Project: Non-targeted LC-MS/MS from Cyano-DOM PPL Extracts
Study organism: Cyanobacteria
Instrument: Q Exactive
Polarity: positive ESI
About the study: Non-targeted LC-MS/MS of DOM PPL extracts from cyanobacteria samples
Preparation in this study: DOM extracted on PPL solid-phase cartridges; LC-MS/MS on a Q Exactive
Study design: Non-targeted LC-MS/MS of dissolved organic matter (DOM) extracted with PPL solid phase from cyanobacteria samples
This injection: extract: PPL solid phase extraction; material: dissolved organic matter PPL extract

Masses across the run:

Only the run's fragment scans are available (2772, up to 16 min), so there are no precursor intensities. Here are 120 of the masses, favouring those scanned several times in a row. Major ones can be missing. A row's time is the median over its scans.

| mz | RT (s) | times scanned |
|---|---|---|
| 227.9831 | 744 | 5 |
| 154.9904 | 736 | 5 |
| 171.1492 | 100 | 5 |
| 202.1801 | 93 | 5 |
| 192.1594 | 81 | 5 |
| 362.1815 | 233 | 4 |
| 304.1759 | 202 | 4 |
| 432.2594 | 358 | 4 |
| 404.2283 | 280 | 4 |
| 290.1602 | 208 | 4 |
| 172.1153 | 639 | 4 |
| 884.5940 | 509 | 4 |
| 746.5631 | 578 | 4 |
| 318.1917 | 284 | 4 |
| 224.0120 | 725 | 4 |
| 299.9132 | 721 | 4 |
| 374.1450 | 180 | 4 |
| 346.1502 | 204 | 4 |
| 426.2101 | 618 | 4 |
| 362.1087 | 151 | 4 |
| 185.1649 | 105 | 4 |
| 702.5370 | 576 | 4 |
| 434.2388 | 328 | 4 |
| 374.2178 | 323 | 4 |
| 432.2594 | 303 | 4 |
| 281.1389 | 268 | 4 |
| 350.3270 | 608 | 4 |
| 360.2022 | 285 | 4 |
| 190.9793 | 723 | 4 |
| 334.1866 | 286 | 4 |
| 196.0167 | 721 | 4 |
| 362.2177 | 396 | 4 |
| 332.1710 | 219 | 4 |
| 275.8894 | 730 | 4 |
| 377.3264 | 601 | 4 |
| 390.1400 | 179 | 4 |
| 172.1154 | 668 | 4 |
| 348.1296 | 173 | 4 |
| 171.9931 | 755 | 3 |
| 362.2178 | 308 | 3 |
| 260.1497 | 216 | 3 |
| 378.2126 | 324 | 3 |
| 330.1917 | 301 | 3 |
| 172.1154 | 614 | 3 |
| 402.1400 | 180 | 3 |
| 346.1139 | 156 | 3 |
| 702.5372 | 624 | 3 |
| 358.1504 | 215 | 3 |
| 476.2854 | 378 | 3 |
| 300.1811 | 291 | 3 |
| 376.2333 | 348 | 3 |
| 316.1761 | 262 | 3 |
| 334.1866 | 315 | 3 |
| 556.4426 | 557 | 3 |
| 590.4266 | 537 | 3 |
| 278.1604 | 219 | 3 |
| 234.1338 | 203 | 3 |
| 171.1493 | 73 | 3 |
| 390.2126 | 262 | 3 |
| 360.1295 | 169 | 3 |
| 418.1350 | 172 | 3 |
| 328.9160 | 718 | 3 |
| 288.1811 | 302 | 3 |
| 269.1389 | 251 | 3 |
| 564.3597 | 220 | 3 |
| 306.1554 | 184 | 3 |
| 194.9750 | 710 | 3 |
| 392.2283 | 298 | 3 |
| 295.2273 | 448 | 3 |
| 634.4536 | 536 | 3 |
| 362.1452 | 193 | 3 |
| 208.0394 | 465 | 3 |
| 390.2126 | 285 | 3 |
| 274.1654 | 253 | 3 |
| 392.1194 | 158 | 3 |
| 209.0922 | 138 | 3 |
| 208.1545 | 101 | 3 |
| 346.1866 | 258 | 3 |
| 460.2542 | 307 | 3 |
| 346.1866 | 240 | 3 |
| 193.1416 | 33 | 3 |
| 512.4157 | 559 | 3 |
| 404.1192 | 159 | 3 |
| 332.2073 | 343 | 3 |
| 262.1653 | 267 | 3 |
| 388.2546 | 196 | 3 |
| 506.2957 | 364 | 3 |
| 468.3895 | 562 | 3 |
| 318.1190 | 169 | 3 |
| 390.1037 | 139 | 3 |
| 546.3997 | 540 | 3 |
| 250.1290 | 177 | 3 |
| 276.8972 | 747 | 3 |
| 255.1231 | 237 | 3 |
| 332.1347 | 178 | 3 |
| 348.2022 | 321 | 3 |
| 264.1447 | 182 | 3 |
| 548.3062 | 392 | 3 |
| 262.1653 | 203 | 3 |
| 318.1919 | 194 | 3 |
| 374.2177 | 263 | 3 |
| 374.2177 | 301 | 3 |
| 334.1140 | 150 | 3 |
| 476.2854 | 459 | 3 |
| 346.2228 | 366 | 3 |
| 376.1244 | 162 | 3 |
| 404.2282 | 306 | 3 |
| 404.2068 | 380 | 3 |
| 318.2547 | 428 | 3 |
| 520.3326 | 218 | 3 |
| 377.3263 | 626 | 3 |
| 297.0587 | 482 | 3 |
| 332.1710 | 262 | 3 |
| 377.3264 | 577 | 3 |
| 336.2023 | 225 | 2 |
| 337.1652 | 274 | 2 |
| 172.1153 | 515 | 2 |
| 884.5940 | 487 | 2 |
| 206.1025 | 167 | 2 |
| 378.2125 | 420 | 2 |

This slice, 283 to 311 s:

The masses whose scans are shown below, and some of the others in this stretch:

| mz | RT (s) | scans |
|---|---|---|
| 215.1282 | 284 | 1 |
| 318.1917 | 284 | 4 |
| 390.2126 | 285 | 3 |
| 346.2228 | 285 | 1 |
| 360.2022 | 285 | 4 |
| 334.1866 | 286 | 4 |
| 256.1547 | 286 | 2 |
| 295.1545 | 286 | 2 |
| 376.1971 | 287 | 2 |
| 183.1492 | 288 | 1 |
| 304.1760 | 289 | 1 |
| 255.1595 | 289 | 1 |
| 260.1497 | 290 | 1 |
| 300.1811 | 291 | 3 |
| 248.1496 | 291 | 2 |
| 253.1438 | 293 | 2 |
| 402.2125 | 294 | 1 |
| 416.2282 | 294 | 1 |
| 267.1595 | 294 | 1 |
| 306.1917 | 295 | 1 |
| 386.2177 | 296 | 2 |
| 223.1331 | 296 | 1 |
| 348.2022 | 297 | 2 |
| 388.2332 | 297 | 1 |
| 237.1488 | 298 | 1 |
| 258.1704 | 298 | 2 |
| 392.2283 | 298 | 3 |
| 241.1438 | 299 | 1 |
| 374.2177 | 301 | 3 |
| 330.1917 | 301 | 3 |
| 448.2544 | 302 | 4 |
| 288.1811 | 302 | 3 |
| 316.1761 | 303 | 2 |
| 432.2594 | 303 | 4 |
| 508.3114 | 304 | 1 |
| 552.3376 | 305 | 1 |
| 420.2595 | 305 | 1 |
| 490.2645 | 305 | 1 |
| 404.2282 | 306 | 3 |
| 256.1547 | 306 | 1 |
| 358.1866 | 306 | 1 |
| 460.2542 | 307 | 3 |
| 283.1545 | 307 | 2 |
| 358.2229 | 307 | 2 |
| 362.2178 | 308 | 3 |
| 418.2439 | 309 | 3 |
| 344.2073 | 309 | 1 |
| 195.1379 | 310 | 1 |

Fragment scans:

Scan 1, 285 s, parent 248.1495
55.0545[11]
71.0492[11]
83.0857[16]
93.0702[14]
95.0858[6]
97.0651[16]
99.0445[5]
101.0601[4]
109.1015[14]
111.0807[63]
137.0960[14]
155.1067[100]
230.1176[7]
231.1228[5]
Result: C11H22NO5+; most likely C11H18O5 as [M+NH4]+. No structure assigned. Confidence 0.97.
Assigned peaks: 231.1228 C11H19O5+ (NH3 lost); 155.1067 C9H15O2+ (C2H7NO3 lost); 137.0960 C9H13O+; 111.0807 C7H11O+; 109.1015 C8H13+; 101.0601 C5H9O2+; 99.0445 C5H7O2+; 97.0651 C6H9O+; 95.0858 C7H11+; 93.0702 C7H9+; 83.0857 C6H11+; 71.0492 C4H7O+; 55.0545 C4H7+

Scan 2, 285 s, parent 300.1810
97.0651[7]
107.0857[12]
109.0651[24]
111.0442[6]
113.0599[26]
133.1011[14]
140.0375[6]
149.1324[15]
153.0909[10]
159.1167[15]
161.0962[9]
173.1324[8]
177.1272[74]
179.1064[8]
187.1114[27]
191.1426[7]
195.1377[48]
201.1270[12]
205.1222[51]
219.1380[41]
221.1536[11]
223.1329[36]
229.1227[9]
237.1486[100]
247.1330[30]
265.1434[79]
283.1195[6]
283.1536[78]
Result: C15H26NO5+; most likely C15H22O5 as [M+NH4]+. No structure assigned. Confidence 0.99.
Possible structures for C15H22O5 [M+NH4]+ (probability): artemisinin, CC1CCC2C(C)C(=O)OC3OC4(C)CCC1C32OO4 6%; 3,4-dimethyl-5-carboxyethyl-2-furanhexanoic acid, Cc1c(CCCCCC(=O)O)oc(CCC(=O)O)c1C 4%; something else 90%
Assigned peaks: 283.1536 C15H23O5+ (NH3 lost); 265.1434 C15H21O4+ (H2O + NH3 lost); 247.1330 C15H19O3+ (2 H2O + NH3 lost); 237.1486 C14H21O3+ (CH5NO2 lost); 229.1227 C15H17O2+; 223.1329 C13H19O3+ (C2H7NO2 lost); 221.1536 C14H21O2+ (CH5NO3 lost); 219.1380 C14H19O2+; 205.1222 C13H17O2+; 201.1270 C14H17O+; 195.1377 C12H19O2+; 191.1426 C13H19O+; 187.1114 C13H15O+; 179.1064 C11H15O2+; 177.1272 C12H17O+; 173.1324 C13H17+; 161.0962 C11H13O+; 159.1167 C12H15+; 153.0909 C9H13O2+; 149.1324 C11H17+; 133.1011 C10H13+; 113.0599 C6H9O2+; 111.0442 C6H7O2+; 109.0651 C7H9O+; 107.0857 C8H11+; 97.0651 C6H9O+

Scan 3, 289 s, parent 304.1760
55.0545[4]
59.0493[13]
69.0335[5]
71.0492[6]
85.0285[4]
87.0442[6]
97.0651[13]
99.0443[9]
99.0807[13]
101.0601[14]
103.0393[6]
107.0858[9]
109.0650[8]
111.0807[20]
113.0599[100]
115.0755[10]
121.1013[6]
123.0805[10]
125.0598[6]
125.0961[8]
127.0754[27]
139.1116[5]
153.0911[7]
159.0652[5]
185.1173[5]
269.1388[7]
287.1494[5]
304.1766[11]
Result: C14H26NO6+; most likely C14H22O6 as [M+NH4]+. No structure assigned. Confidence 0.99.
Assigned peaks: 304.1766 precursor; 287.1494 C14H23O6+ (NH3 lost); 269.1388 C14H21O5+ (H2O + NH3 lost); 185.1173 C10H17O3+; 159.0652 C7H11O4+; 153.0911 C9H13O2+; 139.1116 C9H15O+; 127.0754 C7H11O2+; 125.0961 C8H13O+; 125.0598 C7H9O2+; 123.0805 C8H11O+; 121.1013 C9H13+; 115.0755 C6H11O2+; 113.0599 C6H9O2+; 111.0807 C7H11O+; 109.0650 C7H9O+; 107.0858 C8H11+; 103.0393 C4H7O3+; 101.0601 C5H9O2+; 99.0807 C6H11O+; 99.0443 C5H7O2+; 97.0651 C6H9O+; 87.0442 C4H7O2+; 85.0285 C4H5O2+; 71.0492 C4H7O+; 69.0335 C4H5O+; 59.0493 C3H7O+; 55.0545 C4H7+

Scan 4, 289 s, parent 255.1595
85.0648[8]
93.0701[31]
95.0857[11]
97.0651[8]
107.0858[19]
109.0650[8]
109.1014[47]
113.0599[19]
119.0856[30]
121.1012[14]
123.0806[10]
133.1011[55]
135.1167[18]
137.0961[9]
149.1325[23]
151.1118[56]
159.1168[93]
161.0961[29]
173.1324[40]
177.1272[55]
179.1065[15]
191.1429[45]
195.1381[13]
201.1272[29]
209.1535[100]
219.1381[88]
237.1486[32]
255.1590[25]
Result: C14H23O4+; most likely C14H22O4 as [M+H]+. No structure assigned. Confidence 0.86.
Possible structures for C14H22O4 [M+H]+ (probability): CC1CCC2C(C)OC3OC4(C)CCC1C32OO4 11%; something else 89%
Assigned peaks: 255.1590 precursor; 237.1486 C14H21O3+ (H2O lost); 219.1381 C14H19O2+ (2 H2O lost); 209.1535 C13H21O2+ (CH2O2 lost); 201.1272 C14H17O+ (3 H2O lost); 195.1381 C12H19O2+ (C2H4O2 lost); 191.1429 C13H19O+ (CH2O2 + H2O lost); 179.1065 C11H15O2+ (C3H8O2 lost); 177.1272 C12H17O+ (C2H6O3 lost); 173.1324 C13H17+; 161.0961 C11H13O+; 159.1168 C12H15+; 151.1118 C10H15O+; 149.1325 C11H17+; 137.0961 C9H13O+; 135.1167 C10H15+; 133.1011 C10H13+; 123.0806 C8H11O+; 121.1012 C9H13+; 119.0856 C9H11+; 113.0599 C6H9O2+; 109.1014 C8H13+; 109.0650 C7H9O+; 107.0858 C8H11+; 97.0651 C6H9O+; 95.0857 C7H11+; 93.0701 C7H9+; 85.0648 C5H9O+

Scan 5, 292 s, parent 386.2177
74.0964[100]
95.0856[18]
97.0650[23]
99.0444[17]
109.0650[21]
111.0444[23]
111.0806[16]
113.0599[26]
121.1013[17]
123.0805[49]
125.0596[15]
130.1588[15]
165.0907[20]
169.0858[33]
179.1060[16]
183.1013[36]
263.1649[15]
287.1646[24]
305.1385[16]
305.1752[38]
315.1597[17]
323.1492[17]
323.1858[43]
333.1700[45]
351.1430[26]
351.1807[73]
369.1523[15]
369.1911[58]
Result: The ion is C19H32NO7+. Confidence 0.97.
Assigned peaks: 369.1911 C19H29O7+ (NH3 lost); 351.1807 C19H27O6+ (H2O + NH3 lost); 333.1700 C19H25O5+ (2 H2O + NH3 lost); 323.1858 C18H27O5+ (CH5NO2 lost); 323.1492 C17H23O6+; 315.1597 C19H23O4+; 305.1752 C18H25O4+; 305.1385 C17H21O5+; 287.1646 C18H23O3+; 263.1649 C16H23O3+; 183.1013 C10H15O3+; 179.1060 C11H15O2+; 169.0858 C9H13O3+; 165.0907 C10H13O2+; 125.0596 C7H9O2+; 123.0805 C8H11O+; 121.1013 C9H13+; 113.0599 C6H9O2+; 111.0806 C7H11O+; 111.0444 C6H7O2+; 109.0650 C7H9O+; 99.0444 C5H7O2+; 97.0650 C6H9O+; 95.0856 C7H11+

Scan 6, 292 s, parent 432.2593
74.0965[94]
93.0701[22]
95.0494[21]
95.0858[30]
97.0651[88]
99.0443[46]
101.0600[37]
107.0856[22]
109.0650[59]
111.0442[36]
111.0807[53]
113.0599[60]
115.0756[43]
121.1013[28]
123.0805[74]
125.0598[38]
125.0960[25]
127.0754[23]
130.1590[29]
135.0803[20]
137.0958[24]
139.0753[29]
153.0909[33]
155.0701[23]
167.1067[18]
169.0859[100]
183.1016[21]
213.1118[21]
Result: Ion formula probably C21H38NO8+. Confidence 0.89.
Assigned peaks: 213.1118 C11H17O4+; 183.1016 C10H15O3+; 169.0859 C9H13O3+; 167.1067 C10H15O2+; 155.0701 C8H11O3+; 153.0909 C9H13O2+; 139.0753 C8H11O2+; 137.0958 C9H13O+; 135.0803 C9H11O+; 127.0754 C7H11O2+; 125.0960 C8H13O+; 125.0598 C7H9O2+; 123.0805 C8H11O+; 121.1013 C9H13+; 115.0756 C6H11O2+; 113.0599 C6H9O2+; 111.0807 C7H11O+; 111.0442 C6H7O2+; 109.0650 C7H9O+; 107.0856 C8H11+; 101.0600 C5H9O2+; 99.0443 C5H7O2+; 97.0651 C6H9O+; 95.0858 C7H11+; 95.0494 C6H7O+; 93.0701 C7H9+

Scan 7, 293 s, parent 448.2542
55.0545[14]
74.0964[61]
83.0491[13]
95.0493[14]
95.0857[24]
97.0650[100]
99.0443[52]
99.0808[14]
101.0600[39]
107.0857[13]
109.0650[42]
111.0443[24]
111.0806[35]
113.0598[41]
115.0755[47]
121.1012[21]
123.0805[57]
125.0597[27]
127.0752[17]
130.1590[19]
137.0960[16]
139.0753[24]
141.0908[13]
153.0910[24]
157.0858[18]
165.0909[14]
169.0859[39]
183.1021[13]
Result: Ion formula probably C21H38NO9+. Another ion of the same compound would help confirm this. Confidence 0.77.
Assigned peaks: 183.1021 C10H15O3+; 169.0859 C9H13O3+; 165.0909 C10H13O2+; 157.0858 C8H13O3+; 153.0910 C9H13O2+; 141.0908 C8H13O2+; 139.0753 C8H11O2+; 137.0960 C9H13O+; 130.1590 C8H20N+; 127.0752 C7H11O2+; 125.0597 C7H9O2+; 123.0805 C8H11O+; 121.1012 C9H13+; 115.0755 C6H11O2+; 113.0598 C6H9O2+; 111.0806 C7H11O+; 111.0443 C6H7O2+; 109.0650 C7H9O+; 107.0857 C8H11+; 101.0600 C5H9O2+; 99.0808 C6H11O+; 99.0443 C5H7O2+; 97.0650 C6H9O+; 95.0857 C7H11+; 95.0493 C6H7O+; 83.0491 C5H7O+; 74.0964 C4H12N+; 55.0545 C4H7+

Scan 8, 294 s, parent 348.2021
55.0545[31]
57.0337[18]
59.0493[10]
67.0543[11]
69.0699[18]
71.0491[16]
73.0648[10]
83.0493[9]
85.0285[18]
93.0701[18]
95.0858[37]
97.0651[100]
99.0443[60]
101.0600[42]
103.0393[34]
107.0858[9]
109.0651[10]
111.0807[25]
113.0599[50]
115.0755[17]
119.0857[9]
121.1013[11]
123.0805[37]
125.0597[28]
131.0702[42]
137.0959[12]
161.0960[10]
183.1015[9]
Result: C16H30NO7+; most likely C16H26O7 as [M+NH4]+. No structure assigned. Confidence 0.94.
Assigned peaks: 183.1015 C10H15O3+; 161.0960 C11H13O+; 137.0959 C9H13O+; 131.0702 C6H11O3+; 125.0597 C7H9O2+; 123.0805 C8H11O+; 121.1013 C9H13+; 119.0857 C9H11+; 115.0755 C6H11O2+; 113.0599 C6H9O2+; 111.0807 C7H11O+; 109.0651 C7H9O+; 107.0858 C8H11+; 103.0393 C4H7O3+; 101.0600 C5H9O2+; 99.0443 C5H7O2+; 97.0651 C6H9O+; 95.0858 C7H11+; 93.0701 C7H9+; 85.0285 C4H5O2+; 83.0493 C5H7O+; 73.0648 C4H9O+; 71.0491 C4H7O+; 69.0699 C5H9+; 67.0543 C5H7+; 59.0493 C3H7O+; 57.0337 C3H5O+; 55.0545 C4H7+

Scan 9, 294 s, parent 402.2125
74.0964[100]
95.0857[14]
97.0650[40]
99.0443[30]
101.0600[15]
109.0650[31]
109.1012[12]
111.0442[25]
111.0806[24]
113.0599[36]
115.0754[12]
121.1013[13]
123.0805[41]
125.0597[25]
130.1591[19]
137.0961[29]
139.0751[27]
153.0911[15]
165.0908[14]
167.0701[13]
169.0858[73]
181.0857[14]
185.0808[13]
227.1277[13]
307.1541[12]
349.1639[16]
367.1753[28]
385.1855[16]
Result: The ion is C19H32NO8+. Confidence 0.98.
Assigned peaks: 385.1855 C19H29O8+ (NH3 lost); 367.1753 C19H27O7+ (H2O + NH3 lost); 349.1639 C19H25O6+ (2 H2O + NH3 lost); 307.1541 C17H23O5+; 227.1277 C12H19O4+; 185.0808 C9H13O4+; 181.0857 C10H13O3+; 169.0858 C9H13O3+; 167.0701 C9H11O3+; 165.0908 C10H13O2+; 153.0911 C9H13O2+; 139.0751 C8H11O2+; 137.0961 C9H13O+; 125.0597 C7H9O2+; 123.0805 C8H11O+; 121.1013 C9H13+; 115.0754 C6H11O2+; 113.0599 C6H9O2+; 111.0806 C7H11O+; 111.0442 C6H7O2+; 109.1012 C8H13+; 109.0650 C7H9O+; 101.0600 C5H9O2+; 99.0443 C5H7O2+; 97.0650 C6H9O+; 95.0857 C7H11+

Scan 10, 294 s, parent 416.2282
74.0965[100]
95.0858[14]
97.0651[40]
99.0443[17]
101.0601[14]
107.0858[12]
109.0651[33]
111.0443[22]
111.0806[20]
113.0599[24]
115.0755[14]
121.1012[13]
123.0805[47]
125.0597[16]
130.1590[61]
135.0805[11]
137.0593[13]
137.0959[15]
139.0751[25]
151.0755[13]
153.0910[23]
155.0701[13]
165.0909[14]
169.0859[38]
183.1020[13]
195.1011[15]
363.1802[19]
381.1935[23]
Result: The ion is C20H34NO8+. Another ion of the same compound would help confirm this. Confidence 0.91.
Assigned peaks: 363.1802 C20H27O6+ (2 H2O + NH3 lost); 195.1011 C11H15O3+; 183.1020 C10H15O3+; 169.0859 C9H13O3+; 165.0909 C10H13O2+; 155.0701 C8H11O3+; 153.0910 C9H13O2+; 151.0755 C9H11O2+; 139.0751 C8H11O2+; 137.0959 C9H13O+; 137.0593 C8H9O2+; 135.0805 C9H11O+; 130.1590 C8H20N+; 125.0597 C7H9O2+; 123.0805 C8H11O+; 121.1012 C9H13+; 115.0755 C6H11O2+; 113.0599 C6H9O2+; 111.0806 C7H11O+; 111.0443 C6H7O2+; 109.0651 C7H9O+; 107.0858 C8H11+; 101.0601 C5H9O2+; 99.0443 C5H7O2+; 97.0651 C6H9O+; 95.0858 C7H11+; 74.0965 C4H12N+

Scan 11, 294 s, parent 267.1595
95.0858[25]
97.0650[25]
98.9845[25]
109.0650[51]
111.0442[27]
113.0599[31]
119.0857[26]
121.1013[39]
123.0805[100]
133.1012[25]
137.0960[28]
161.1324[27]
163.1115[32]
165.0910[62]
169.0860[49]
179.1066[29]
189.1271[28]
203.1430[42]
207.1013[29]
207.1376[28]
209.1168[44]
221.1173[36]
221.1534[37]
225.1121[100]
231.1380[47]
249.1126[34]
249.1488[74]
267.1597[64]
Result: The ion is C15H23O4+. Confidence 1.00.
Assigned peaks: 267.1597 precursor; 249.1488 C15H21O3+ (H2O lost); 231.1380 C15H19O2+ (2 H2O lost); 225.1121 C12H17O4+ (C3H6 lost); 221.1534 C14H21O2+ (CH2O2 lost); 221.1173 C13H17O3+ (C2H6O lost); 209.1168 C12H17O3+ (C3H6O lost); 207.1376 C13H19O2+ (C2H4O2 lost); 207.1013 C12H15O3+ (C3H8O lost); 203.1430 C14H19O+ (CH2O2 + H2O lost); 189.1271 C13H17O+ (C2H6O3 lost); 179.1066 C11H15O2+ (C4H8O2 lost); 169.0860 C9H13O3+ (C6H10O lost); 165.0910 C10H13O2+; 163.1115 C11H15O+; 161.1324 C12H17+; 137.0960 C9H13O+; 133.1012 C10H13+; 123.0805 C8H11O+; 121.1013 C9H13+; 119.0857 C9H11+; 113.0599 C6H9O2+; 111.0442 C6H7O2+; 109.0650 C7H9O+; 97.0650 C6H9O+; 95.0858 C7H11+

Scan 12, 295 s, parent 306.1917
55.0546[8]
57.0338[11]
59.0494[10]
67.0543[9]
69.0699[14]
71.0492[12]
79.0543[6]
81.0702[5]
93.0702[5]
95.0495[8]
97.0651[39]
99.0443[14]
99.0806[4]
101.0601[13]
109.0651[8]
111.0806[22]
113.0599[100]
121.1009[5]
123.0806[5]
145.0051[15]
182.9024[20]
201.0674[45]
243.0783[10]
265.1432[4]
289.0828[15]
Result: C14H28NO6+; most likely C14H24O6 as [M+NH4]+. No structure assigned. Confidence 0.80.
Assigned peaks: 123.0806 C8H11O+; 121.1009 C9H13+; 113.0599 C6H9O2+; 111.0806 C7H11O+; 109.0651 C7H9O+; 101.0601 C5H9O2+; 99.0806 C6H11O+; 99.0443 C5H7O2+; 97.0651 C6H9O+; 95.0495 C6H7O+; 93.0702 C7H9+; 81.0702 C6H9+; 79.0543 C6H7+; 71.0492 C4H7O+; 69.0699 C5H9+; 67.0543 C5H7+; 59.0494 C3H7O+; 57.0338 C3H5O+; 55.0546 C4H7+

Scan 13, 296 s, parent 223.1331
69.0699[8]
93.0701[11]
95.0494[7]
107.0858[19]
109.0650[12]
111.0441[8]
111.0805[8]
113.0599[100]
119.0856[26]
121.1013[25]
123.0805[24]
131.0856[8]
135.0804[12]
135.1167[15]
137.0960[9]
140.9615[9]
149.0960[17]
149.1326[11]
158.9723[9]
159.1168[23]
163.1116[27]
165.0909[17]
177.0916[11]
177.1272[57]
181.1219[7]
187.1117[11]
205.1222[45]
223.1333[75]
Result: The ion is C13H19O3+. Confidence 1.00.
Assigned peaks: 223.1333 precursor; 205.1222 C13H17O2+ (H2O lost); 187.1117 C13H15O+ (2 H2O lost); 181.1219 C11H17O2+ (C2H2O lost); 177.1272 C12H17O+ (CH2O2 lost); 177.0916 C11H13O2+ (C2H6O lost); 165.0909 C10H13O2+ (C3H6O lost); 163.1116 C11H15O+ (C2H4O2 lost); 159.1168 C12H15+ (CH2O2 + H2O lost); 149.1326 C11H17+ (C2H2O3 lost); 149.0960 C10H13O+ (C3H6O2 lost); 137.0960 C9H13O+ (C4H6O2 lost); 135.1167 C10H15+ (C3H4O3 lost); 135.0804 C9H11O+ (C4H8O2 lost); 131.0856 C10H11+ (C3H8O3 lost); 123.0805 C8H11O+; 121.1013 C9H13+; 119.0856 C9H11+; 113.0599 C6H9O2+; 111.0805 C7H11O+; 111.0441 C6H7O2+; 109.0650 C7H9O+; 107.0858 C8H11+; 95.0494 C6H7O+; 93.0701 C7H9+; 69.0699 C5H9+

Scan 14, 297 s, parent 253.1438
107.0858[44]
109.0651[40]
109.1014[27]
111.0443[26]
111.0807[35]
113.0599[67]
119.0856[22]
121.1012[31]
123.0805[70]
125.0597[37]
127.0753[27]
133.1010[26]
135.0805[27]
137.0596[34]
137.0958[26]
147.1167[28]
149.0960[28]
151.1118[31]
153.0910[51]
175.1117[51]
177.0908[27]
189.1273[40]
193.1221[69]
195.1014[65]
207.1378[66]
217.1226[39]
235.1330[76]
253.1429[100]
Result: The ion is C14H21O4+. Confidence 1.00.
Assigned peaks: 253.1429 precursor; 235.1330 C14H19O3+ (H2O lost); 217.1226 C14H17O2+ (2 H2O lost); 207.1378 C13H19O2+ (CH2O2 lost); 195.1014 C11H15O3+ (C3H6O lost); 193.1221 C12H17O2+ (C2H4O2 lost); 189.1273 C13H17O+ (CH2O2 + H2O lost); 177.0908 C11H13O2+ (C3H8O2 lost); 175.1117 C12H15O+ (C2H6O3 lost); 153.0910 C9H13O2+; 151.1118 C10H15O+; 149.0960 C10H13O+; 147.1167 C11H15+; 137.0958 C9H13O+; 137.0596 C8H9O2+; 135.0805 C9H11O+; 133.1010 C10H13+; 127.0753 C7H11O2+; 125.0597 C7H9O2+; 123.0805 C8H11O+; 121.1012 C9H13+; 119.0856 C9H11+; 113.0599 C6H9O2+; 111.0807 C7H11O+; 111.0443 C6H7O2+; 109.1014 C8H13+; 109.0651 C7H9O+; 107.0858 C8H11+

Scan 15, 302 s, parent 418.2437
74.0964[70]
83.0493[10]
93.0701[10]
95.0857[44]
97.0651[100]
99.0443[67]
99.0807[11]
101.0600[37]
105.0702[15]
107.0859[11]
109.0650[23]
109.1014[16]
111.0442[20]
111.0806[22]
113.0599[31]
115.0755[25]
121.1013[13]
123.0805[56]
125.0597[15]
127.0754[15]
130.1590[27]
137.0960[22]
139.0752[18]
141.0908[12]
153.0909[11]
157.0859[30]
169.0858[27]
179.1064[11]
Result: Ion formula probably C20H36NO8+. Confidence 0.80.
Assigned peaks: 179.1064 C11H15O2+; 169.0858 C9H13O3+; 157.0859 C8H13O3+; 153.0909 C9H13O2+; 141.0908 C8H13O2+; 139.0752 C8H11O2+; 137.0960 C9H13O+; 127.0754 C7H11O2+; 125.0597 C7H9O2+; 123.0805 C8H11O+; 121.1013 C9H13+; 115.0755 C6H11O2+; 113.0599 C6H9O2+; 111.0806 C7H11O+; 111.0442 C6H7O2+; 109.1014 C8H13+; 109.0650 C7H9O+; 107.0859 C8H11+; 105.0702 C8H9+; 101.0600 C5H9O2+; 99.0807 C6H11O+; 99.0443 C5H7O2+; 97.0651 C6H9O+; 95.0857 C7H11+; 93.0701 C7H9+; 83.0493 C5H7O+

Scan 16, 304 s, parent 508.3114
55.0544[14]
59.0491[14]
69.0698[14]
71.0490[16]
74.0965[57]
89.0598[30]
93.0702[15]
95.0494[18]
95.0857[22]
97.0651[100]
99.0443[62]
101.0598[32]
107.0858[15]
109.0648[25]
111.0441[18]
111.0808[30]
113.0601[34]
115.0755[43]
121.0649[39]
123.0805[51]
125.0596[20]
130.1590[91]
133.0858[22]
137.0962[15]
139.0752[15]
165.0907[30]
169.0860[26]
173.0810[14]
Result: Ion formula probably C24H46NO10+. Confidence 0.82.
Assigned peaks: 173.0810 C8H13O4+; 169.0860 C9H13O3+; 165.0907 C10H13O2+; 139.0752 C8H11O2+; 137.0962 C9H13O+; 133.0858 C6H13O3+; 125.0596 C7H9O2+; 123.0805 C8H11O+; 121.0649 C8H9O+; 115.0755 C6H11O2+; 113.0601 C6H9O2+; 111.0808 C7H11O+; 111.0441 C6H7O2+; 109.0648 C7H9O+; 107.0858 C8H11+; 101.0598 C5H9O2+; 99.0443 C5H7O2+; 97.0651 C6H9O+; 95.0857 C7H11+; 95.0494 C6H7O+; 93.0702 C7H9+; 89.0598 C4H9O2+; 71.0490 C4H7O+; 69.0698 C5H9+; 59.0491 C3H7O+; 55.0544 C4H7+

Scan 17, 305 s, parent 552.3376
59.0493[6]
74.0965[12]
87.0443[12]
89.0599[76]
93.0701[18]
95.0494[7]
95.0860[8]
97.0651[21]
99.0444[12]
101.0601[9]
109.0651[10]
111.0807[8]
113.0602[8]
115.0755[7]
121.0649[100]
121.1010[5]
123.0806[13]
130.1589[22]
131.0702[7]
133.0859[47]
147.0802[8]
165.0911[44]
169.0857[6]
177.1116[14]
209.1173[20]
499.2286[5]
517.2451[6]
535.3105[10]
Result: The ion is C26H50NO11+. Confidence 1.00. Class: Phenol ethers.
Assigned peaks: 535.3105 C26H47O11+ (NH3 lost); 209.1173 C12H17O3+; 177.1116 C8H17O4+; 169.0857 C9H13O3+; 165.0911 C10H13O2+; 147.0802 C10H11O+; 133.0859 C6H13O3+; 131.0702 C6H11O3+; 123.0806 C8H11O+; 121.1010 C9H13+; 121.0649 C8H9O+; 115.0755 C6H11O2+; 113.0602 C6H9O2+; 111.0807 C7H11O+; 109.0651 C7H9O+; 101.0601 C5H9O2+; 99.0444 C5H7O2+; 97.0651 C6H9O+; 95.0860 C7H11+; 95.0494 C6H7O+; 93.0701 C7H9+; 89.0599 C4H9O2+; 87.0443 C4H7O2+; 59.0493 C3H7O+

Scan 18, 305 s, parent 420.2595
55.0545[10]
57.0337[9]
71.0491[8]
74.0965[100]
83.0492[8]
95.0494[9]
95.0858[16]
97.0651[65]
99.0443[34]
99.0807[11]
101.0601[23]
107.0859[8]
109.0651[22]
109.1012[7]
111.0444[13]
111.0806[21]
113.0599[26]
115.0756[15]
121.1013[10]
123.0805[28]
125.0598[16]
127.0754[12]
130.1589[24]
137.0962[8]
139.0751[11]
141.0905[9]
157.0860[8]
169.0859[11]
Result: The ion is C20H38NO8+. Confidence 0.93.
Assigned peaks: 169.0859 C9H13O3+; 157.0860 C8H13O3+; 141.0905 C8H13O2+; 139.0751 C8H11O2+; 137.0962 C9H13O+; 127.0754 C7H11O2+; 125.0598 C7H9O2+; 123.0805 C8H11O+; 121.1013 C9H13+; 115.0756 C6H11O2+; 113.0599 C6H9O2+; 111.0806 C7H11O+; 111.0444 C6H7O2+; 109.1012 C8H13+; 109.0651 C7H9O+; 107.0859 C8H11+; 101.0601 C5H9O2+; 99.0807 C6H11O+; 99.0443 C5H7O2+; 97.0651 C6H9O+; 95.0858 C7H11+; 95.0494 C6H7O+; 83.0492 C5H7O+; 71.0491 C4H7O+; 57.0337 C3H5O+; 55.0545 C4H7+

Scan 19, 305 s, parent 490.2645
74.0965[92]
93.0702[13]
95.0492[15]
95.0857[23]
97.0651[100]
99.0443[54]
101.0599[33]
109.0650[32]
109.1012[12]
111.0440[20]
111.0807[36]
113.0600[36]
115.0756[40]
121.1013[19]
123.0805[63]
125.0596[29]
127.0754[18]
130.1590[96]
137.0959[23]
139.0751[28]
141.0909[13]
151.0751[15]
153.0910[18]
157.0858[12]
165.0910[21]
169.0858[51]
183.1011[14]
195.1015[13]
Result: Ion formula probably C23H40NO10+. Confidence 0.57.
Assigned peaks: 195.1015 C11H15O3+; 183.1011 C10H15O3+; 169.0858 C9H13O3+; 165.0910 C10H13O2+; 157.0858 C8H13O3+; 153.0910 C9H13O2+; 151.0751 C9H11O2+; 141.0909 C8H13O2+; 139.0751 C8H11O2+; 137.0959 C9H13O+; 127.0754 C7H11O2+; 125.0596 C7H9O2+; 123.0805 C8H11O+; 121.1013 C9H13+; 115.0756 C6H11O2+; 113.0600 C6H9O2+; 111.0807 C7H11O+; 111.0440 C6H7O2+; 109.1012 C8H13+; 109.0650 C7H9O+; 101.0599 C5H9O2+; 99.0443 C5H7O2+; 97.0651 C6H9O+; 95.0857 C7H11+; 95.0492 C6H7O+; 93.0702 C7H9+

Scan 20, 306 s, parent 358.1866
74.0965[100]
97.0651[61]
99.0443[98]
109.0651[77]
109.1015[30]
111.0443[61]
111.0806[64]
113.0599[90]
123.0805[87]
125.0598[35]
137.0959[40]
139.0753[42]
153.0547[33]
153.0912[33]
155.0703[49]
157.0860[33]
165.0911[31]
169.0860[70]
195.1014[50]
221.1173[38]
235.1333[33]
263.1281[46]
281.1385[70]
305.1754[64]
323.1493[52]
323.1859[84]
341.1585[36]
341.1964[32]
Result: The ion is C17H28NO7+. Confidence 0.95.
Assigned peaks: 341.1585 C17H25O7+ (NH3 lost); 323.1493 C17H23O6+ (H2O + NH3 lost); 281.1385 C15H21O5+ (C2H7NO2 lost); 263.1281 C15H19O4+; 235.1333 C14H19O3+; 221.1173 C13H17O3+; 195.1014 C11H15O3+; 169.0860 C9H13O3+; 165.0911 C10H13O2+; 157.0860 C8H13O3+; 155.0703 C8H11O3+; 153.0912 C9H13O2+; 153.0547 C8H9O3+; 139.0753 C8H11O2+; 137.0959 C9H13O+; 125.0598 C7H9O2+; 123.0805 C8H11O+; 113.0599 C6H9O2+; 111.0806 C7H11O+; 111.0443 C6H7O2+; 109.1015 C8H13+; 109.0651 C7H9O+; 99.0443 C5H7O2+; 97.0651 C6H9O+

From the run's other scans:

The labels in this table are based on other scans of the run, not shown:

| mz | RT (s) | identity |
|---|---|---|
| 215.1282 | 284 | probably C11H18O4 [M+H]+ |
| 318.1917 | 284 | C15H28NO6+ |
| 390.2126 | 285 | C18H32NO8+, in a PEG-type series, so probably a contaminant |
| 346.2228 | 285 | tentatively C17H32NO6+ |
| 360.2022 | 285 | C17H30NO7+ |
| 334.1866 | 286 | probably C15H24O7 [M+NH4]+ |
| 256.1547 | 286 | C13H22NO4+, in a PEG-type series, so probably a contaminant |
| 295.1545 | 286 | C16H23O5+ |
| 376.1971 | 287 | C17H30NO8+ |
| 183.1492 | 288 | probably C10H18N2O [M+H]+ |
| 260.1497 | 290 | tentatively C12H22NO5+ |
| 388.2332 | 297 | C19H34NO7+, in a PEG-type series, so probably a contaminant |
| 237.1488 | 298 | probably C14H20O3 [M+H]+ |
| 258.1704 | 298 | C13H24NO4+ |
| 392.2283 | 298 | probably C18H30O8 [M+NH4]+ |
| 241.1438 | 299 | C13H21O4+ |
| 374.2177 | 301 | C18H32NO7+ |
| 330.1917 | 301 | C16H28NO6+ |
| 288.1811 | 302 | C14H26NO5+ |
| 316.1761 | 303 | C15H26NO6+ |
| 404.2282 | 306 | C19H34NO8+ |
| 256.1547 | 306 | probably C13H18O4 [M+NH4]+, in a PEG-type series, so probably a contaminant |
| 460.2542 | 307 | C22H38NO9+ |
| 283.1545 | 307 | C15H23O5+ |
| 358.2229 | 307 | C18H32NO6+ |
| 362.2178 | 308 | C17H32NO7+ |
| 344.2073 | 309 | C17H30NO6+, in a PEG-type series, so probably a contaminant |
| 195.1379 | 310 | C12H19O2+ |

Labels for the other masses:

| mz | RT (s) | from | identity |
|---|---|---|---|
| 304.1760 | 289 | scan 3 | probably C14H22O6 [M+NH4]+ |
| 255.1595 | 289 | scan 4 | probably C14H22O4 [M+H]+ |
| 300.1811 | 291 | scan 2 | probably C15H22O5 [M+NH4]+, in a PEG-type series, so probably a contaminant |
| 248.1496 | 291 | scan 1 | probably C11H18O5 [M+NH4]+ |
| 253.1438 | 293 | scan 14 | C14H21O4+ |
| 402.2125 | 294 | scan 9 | C19H32NO8+, in a PEG-type series, so probably a contaminant |
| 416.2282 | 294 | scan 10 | probably C20H34NO8+ |
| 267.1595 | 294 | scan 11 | C15H23O4+ |
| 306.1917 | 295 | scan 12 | probably C14H24O6 [M+NH4]+ |
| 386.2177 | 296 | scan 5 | C19H32NO7+ |
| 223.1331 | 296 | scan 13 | C13H19O3+ |
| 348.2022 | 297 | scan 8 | probably C16H26O7 [M+NH4]+ |
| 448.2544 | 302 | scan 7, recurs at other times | tentatively C21H38NO9+ (perhaps background, or a peak's tail) |
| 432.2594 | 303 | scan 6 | tentatively C21H38NO8+, in a PEG-type series, so probably a contaminant |
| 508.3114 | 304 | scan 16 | tentatively C24H46NO10+ |
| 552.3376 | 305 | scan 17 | C26H50NO11+ |
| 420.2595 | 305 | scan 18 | C20H38NO8+, in a PEG-type series, so probably a contaminant |
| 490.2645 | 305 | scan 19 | tentatively C23H40NO10+, in a PEG-type series, so probably a contaminant |
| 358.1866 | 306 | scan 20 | C17H28NO7+, in a PEG-type series, so probably a contaminant |
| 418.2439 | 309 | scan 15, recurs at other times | tentatively C20H36NO8+ (perhaps background, or a peak's tail) |